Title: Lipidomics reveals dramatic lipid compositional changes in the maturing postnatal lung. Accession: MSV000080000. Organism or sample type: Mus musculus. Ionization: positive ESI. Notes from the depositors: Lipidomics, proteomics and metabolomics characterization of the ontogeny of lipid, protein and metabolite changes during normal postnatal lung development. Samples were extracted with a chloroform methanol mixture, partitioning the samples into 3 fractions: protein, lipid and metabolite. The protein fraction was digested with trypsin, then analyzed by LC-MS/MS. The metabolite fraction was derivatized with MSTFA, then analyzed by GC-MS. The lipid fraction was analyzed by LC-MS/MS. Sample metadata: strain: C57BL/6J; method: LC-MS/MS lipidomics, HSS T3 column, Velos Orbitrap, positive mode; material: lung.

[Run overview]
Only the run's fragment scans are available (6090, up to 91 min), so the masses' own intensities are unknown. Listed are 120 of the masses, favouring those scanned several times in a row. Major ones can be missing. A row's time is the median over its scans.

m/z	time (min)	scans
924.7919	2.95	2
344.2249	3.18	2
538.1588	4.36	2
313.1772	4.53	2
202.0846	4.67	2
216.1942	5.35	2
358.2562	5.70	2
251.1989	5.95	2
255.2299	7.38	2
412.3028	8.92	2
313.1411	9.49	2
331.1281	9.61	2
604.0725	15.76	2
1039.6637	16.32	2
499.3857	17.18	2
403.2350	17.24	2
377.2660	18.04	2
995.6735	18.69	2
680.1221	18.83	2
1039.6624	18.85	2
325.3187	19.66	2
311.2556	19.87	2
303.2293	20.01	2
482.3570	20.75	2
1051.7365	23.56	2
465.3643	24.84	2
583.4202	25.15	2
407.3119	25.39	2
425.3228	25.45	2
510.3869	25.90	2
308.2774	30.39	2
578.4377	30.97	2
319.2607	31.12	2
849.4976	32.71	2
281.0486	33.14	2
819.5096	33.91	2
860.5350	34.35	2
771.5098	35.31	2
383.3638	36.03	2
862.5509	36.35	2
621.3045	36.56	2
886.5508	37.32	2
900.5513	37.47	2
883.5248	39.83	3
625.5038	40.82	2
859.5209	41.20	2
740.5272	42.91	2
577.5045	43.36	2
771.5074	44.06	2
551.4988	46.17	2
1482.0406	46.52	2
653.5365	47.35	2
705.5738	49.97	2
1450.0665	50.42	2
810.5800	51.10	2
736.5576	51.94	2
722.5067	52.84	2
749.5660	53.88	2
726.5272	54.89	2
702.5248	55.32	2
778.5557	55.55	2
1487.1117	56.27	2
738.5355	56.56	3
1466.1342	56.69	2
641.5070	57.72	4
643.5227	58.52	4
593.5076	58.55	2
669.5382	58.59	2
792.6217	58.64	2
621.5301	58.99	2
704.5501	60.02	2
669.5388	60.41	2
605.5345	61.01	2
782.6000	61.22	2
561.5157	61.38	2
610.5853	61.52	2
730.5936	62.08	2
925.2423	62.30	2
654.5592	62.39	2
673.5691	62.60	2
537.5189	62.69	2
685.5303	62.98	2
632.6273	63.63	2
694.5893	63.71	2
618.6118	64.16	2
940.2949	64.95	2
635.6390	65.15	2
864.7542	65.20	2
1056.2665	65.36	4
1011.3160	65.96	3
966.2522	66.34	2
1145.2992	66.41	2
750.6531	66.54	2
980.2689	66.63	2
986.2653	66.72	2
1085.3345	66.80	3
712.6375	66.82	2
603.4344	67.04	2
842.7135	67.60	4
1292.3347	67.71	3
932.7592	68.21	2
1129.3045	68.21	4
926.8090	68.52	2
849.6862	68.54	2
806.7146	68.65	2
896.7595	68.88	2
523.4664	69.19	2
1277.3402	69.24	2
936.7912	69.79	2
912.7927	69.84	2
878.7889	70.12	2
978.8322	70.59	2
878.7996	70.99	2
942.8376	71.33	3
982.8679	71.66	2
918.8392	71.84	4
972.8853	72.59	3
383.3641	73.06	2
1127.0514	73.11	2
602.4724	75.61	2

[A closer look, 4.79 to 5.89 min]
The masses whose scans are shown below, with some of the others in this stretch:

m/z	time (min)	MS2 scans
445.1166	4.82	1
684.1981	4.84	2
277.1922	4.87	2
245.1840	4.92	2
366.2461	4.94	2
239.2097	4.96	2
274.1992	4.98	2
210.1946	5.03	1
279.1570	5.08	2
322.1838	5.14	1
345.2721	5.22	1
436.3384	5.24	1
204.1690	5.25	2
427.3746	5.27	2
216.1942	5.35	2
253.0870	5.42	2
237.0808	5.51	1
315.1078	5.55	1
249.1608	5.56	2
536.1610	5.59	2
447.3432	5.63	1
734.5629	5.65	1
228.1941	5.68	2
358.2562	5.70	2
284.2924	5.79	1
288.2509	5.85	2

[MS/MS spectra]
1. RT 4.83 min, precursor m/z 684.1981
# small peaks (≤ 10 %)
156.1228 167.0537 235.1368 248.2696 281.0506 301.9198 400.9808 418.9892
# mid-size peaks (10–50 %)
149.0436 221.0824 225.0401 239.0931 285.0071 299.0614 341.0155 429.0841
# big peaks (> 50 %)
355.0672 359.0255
Likely siloxane background ion. Confidence 0.95.

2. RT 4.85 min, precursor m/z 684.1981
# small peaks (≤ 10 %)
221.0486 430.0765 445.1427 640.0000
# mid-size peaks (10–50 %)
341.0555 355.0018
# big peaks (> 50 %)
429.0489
Likely siloxane background ion. This scan alone may not settle the call. Confidence 0.93.

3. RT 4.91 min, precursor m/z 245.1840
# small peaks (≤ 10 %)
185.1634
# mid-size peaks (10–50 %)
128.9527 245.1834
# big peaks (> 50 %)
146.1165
Ion C12H25N2O3+, likely [M+H]+ of C12H24N2O3; structure open. Confidence 0.98.
Peak assignments: m/z 245.1834 C12H25N2O3+ precursor; m/z 185.1634 C10H21N2O+; m/z 146.1165 C7H16NO2+

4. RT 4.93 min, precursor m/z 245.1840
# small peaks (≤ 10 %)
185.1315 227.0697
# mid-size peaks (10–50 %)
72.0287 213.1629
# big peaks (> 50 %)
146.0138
The ion is C12H25N2O3+. This scan alone may not settle the call. Some main peaks are unassigned, so the spectrum may be mixed.

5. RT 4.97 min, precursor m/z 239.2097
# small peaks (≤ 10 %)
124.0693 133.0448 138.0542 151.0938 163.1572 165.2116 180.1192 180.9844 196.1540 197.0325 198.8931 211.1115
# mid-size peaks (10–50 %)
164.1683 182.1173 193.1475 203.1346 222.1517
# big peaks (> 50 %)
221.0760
The ion is C14H27N2O+. This scan alone may not settle the call. Some main peaks are unassigned, so the spectrum may be mixed.

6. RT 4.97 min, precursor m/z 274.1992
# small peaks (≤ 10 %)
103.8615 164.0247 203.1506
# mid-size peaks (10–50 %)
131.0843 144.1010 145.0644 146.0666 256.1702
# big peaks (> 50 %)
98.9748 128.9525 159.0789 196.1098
Low-mass fragments fit 144.1010 C7H14NO2+.

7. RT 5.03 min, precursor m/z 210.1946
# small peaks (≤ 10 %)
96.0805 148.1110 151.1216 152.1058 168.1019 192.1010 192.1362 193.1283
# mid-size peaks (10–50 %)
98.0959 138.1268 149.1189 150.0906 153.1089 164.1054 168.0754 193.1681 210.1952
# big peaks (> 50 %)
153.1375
Best ion formula, uncertain: C12H24N3+. Confidence 0.56.
Peak assignments: m/z 210.1952 C12H24N3+ precursor; m/z 193.1681 C12H21N2+; m/z 153.1375 C9H17N2+; m/z 151.1216 C9H15N2+; m/z 149.1189 C10H15N+•; m/z 138.1268 C9H16N+; m/z 98.0959 C6H12N+; m/z 96.0805 C6H10N+

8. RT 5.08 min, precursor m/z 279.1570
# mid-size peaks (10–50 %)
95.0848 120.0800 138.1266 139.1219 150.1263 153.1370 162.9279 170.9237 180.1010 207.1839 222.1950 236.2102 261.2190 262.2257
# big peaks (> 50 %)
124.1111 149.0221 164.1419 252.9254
Low-mass fragments fit 153.1370 C9H17N2+, 150.1263 C10H16N+, 139.1219 C8H15N2+, 138.1266 C9H16N+, 124.1111 C8H14N+, 120.0800 C8H10N+, 95.0848 C7H11+. Often a marker: 120.0800 (phenylalanine immonium); isomers are possible.

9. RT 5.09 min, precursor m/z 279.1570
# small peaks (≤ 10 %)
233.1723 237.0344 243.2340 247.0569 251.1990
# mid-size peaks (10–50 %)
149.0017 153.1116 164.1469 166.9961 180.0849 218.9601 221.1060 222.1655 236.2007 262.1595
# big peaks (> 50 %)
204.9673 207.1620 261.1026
Best ion formula, uncertain: C16H23O4+. This scan alone may not settle the call. Some main peaks are unassigned, so the spectrum may be mixed.

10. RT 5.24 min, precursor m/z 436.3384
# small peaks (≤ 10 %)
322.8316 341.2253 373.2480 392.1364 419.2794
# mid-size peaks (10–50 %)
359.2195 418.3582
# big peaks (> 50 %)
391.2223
Best ion formula, uncertain: C26H46NO4+. Some main peaks are unassigned, so the spectrum may be mixed.

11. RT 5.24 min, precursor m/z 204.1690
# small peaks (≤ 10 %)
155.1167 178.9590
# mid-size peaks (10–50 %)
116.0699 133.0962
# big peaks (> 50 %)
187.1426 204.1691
The ion is C9H22N3O2+. Confidence 0.99.
Structure candidates for C9H21N3O2 [M+H]+, most likely first: methyl N-[3-(4-aminobutylamino)propyl]carbamate, COC(=O)NCCCNCCCCN, p=0.10; NCCCNCCCCNC(=O)CO (in silico), p=0.03; methyl N-[4-(3-aminopropylamino)butyl]carbamate, COC(=O)NCCCCNCCCN (in silico), p=0.03; not listed, p=0.84
Peak assignments: m/z 204.1691 C9H22N3O2+ precursor; m/z 187.1426 C9H19N2O2+; m/z 155.1167 C8H15N2O+; m/z 133.0962 C5H13N2O2+; m/z 116.0699 C5H10NO2+

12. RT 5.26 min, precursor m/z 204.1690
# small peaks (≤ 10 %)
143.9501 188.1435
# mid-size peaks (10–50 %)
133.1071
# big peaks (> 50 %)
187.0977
The ion is C9H22N3O2+. This scan alone may not settle the call. Some main peaks are unassigned, so the spectrum may be mixed.

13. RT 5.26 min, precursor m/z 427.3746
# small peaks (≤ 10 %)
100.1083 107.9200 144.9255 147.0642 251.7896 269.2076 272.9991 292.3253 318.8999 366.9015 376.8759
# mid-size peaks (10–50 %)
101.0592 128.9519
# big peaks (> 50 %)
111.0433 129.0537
Ion C26H51O4+, likely [M+H]+ of C26H50O4; structure open. Confidence 0.98.
Structure candidates for C26H50O4 [M+H]+, most likely first: bis(8-methylnonyl) hexanedioate, CC(C)CCCCCCCOC(=O)CCCCC(=O)OCCCCCCCC(C)C, p=0.21; didecyl hexanedioate, CCCCCCCCCCOC(=O)CCCCC(=O)OCCCCCCCCCC, p=0.08; bis(5-methyl-2-propan-2-ylhexyl) hexanedioate, CC(C)CCC(COC(=O)CCCCC(=O)OCC(CCC(C)C)C(C)C)C(C)C, p=0.03; not listed, p=0.68
Peak assignments: m/z 147.0642 C6H11O4+; m/z 129.0537 C6H9O3+; m/z 111.0433 C6H7O2+; m/z 101.0592 C5H9O2+

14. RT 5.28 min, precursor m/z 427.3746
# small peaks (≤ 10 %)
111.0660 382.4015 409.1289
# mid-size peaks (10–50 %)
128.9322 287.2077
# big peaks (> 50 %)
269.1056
The ion is C26H51O4+. This scan alone may not settle the call. Some main peaks are unassigned, so the spectrum may be mixed.

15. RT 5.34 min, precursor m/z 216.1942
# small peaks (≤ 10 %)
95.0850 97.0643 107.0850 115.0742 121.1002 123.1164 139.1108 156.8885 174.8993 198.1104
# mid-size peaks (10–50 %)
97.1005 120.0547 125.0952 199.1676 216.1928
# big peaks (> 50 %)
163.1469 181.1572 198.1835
The ion is C12H26NO2+. Confidence 1.00.
Peak assignments: m/z 216.1928 C12H26NO2+ precursor; m/z 199.1676 C12H23O2+; m/z 198.1835 C12H24NO+; m/z 181.1572 C12H21O+; m/z 163.1469 C12H19+; m/z 139.1108 C9H15O+; m/z 123.1164 C9H15+; m/z 121.1002 C9H13+; m/z 115.0742 C6H11O2+; m/z 107.0850 C8H11+; m/z 97.1005 C7H13+; m/z 97.0643 C6H9O+; m/z 95.0850 C7H11+

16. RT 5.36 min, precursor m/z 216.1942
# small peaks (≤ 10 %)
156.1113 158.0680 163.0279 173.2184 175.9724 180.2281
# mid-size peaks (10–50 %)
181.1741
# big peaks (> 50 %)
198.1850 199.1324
Best ion formula, uncertain: C12H26NO2+. Some main peaks are unassigned, so the spectrum may be mixed.

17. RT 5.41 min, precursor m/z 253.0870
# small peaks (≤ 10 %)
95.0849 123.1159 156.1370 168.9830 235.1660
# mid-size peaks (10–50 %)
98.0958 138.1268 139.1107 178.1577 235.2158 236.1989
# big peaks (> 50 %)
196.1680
Low-mass fragments fit 139.1107 C9H15O+.

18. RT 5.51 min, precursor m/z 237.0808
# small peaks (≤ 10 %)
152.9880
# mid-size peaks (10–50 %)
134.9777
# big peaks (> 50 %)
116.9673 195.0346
Likely inorganic or metal-containing ion. Confidence 0.93.

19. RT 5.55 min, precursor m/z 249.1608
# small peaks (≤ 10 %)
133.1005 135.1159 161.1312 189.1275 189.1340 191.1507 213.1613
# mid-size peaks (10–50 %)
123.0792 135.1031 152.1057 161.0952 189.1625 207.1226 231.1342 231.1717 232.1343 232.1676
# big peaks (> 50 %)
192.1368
Precursor loses NH3 to 232.1343. Low-mass fragments fit 161.1312 C12H17+, 135.1159 C10H15+, 133.1005 C10H13+.

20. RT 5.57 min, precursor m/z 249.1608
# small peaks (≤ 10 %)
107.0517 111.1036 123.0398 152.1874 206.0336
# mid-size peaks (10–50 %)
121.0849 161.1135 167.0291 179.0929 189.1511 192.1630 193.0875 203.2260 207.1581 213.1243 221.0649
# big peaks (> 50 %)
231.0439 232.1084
Unassigned.

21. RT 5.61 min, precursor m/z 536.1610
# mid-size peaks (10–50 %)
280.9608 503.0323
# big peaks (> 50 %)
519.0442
Likely siloxane background ion. This scan alone may not settle the call. Confidence 0.93.

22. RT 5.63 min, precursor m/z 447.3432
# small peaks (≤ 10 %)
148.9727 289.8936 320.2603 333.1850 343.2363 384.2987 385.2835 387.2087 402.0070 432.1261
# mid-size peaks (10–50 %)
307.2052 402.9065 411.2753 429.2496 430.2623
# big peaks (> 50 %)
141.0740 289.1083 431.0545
Best ion formula, uncertain: C28H47O4+. This scan alone may not settle the call. Some main peaks are unassigned, so the spectrum may be mixed.

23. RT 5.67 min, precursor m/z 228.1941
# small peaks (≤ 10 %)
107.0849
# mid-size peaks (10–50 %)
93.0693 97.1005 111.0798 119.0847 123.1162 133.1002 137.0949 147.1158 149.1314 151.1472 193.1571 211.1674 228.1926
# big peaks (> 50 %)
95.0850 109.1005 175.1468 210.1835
The ion is C13H26NO2+. Confidence 1.00.
Peak assignments: m/z 228.1926 C13H26NO2+ precursor; m/z 211.1674 C13H23O2+; m/z 210.1835 C13H24NO+; m/z 193.1571 C13H21O+; m/z 175.1468 C13H19+; m/z 151.1472 C11H19+; m/z 149.1314 C11H17+; m/z 147.1158 C11H15+; m/z 133.1002 C10H13+; m/z 123.1162 C9H15+; m/z 119.0847 C9H11+; m/z 111.0798 C7H11O+; m/z 109.1005 C8H13+; m/z 107.0849 C8H11+; m/z 97.1005 C7H13+; m/z 95.0850 C7H11+; m/z 93.0693 C7H9+

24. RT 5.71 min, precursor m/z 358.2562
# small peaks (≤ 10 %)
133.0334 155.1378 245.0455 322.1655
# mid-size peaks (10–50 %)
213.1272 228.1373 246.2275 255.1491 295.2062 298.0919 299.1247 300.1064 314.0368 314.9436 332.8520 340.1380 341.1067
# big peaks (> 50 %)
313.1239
The ion is C19H36NO5+. This scan alone may not settle the call. Some main peaks are unassigned, so the spectrum may be mixed.

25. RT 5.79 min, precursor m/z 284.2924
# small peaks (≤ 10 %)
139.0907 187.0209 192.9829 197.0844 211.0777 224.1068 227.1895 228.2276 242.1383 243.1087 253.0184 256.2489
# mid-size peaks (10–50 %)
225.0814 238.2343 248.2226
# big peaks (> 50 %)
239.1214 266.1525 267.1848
Best ion formula, uncertain: C18H38NO+. Some main peaks are unassigned, so the spectrum may be mixed.

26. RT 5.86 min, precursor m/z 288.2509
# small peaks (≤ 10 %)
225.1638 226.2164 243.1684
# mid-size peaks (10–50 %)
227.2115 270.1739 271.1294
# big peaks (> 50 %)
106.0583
Best ion formula, uncertain: C16H34NO3+. Some main peaks are unassigned, so the spectrum may be mixed.

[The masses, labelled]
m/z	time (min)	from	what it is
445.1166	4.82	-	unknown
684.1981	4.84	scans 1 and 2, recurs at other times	probably a siloxane background ion (perhaps background, or a peak's tail)
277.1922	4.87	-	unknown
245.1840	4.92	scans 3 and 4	probably C12H24N2O3 [M+H]+
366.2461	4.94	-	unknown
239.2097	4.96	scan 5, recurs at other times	probably C14H27N2O+ (the spectrum may be mixed) (perhaps background, or a peak's tail)
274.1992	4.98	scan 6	unknown
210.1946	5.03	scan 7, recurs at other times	tentatively C12H24N3+ (perhaps background, or a peak's tail)
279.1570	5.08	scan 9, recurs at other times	tentatively C16H23O4+ (the spectrum may be mixed) (perhaps background, or a peak's tail)
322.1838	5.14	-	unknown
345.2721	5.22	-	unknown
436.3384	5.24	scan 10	tentatively C26H46NO4+ (the spectrum may be mixed)
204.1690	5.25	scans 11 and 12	C9H22N3O2+
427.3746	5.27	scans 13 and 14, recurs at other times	probably C26H50O4 [M+H]+ (perhaps background, or a peak's tail)
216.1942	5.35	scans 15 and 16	C12H26NO2+
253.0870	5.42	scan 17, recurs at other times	unknown (perhaps background, or a peak's tail)
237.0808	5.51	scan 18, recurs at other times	probably an inorganic or metal-containing ion (perhaps background, or a peak's tail)
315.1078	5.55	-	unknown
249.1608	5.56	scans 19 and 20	unknown
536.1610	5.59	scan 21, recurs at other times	probably a siloxane background ion (perhaps background, or a peak's tail)
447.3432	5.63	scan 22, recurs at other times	tentatively C28H47O4+ (the spectrum may be mixed) (perhaps background, or a peak's tail)
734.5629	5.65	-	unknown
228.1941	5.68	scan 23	C13H26NO2+
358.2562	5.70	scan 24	probably C19H36NO5+ (the spectrum may be mixed)
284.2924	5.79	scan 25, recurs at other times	tentatively C18H38NO+ (the spectrum may be mixed) (perhaps background, or a peak's tail)
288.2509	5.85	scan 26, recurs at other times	tentatively C16H34NO3+ (the spectrum may be mixed) (perhaps background, or a peak's tail)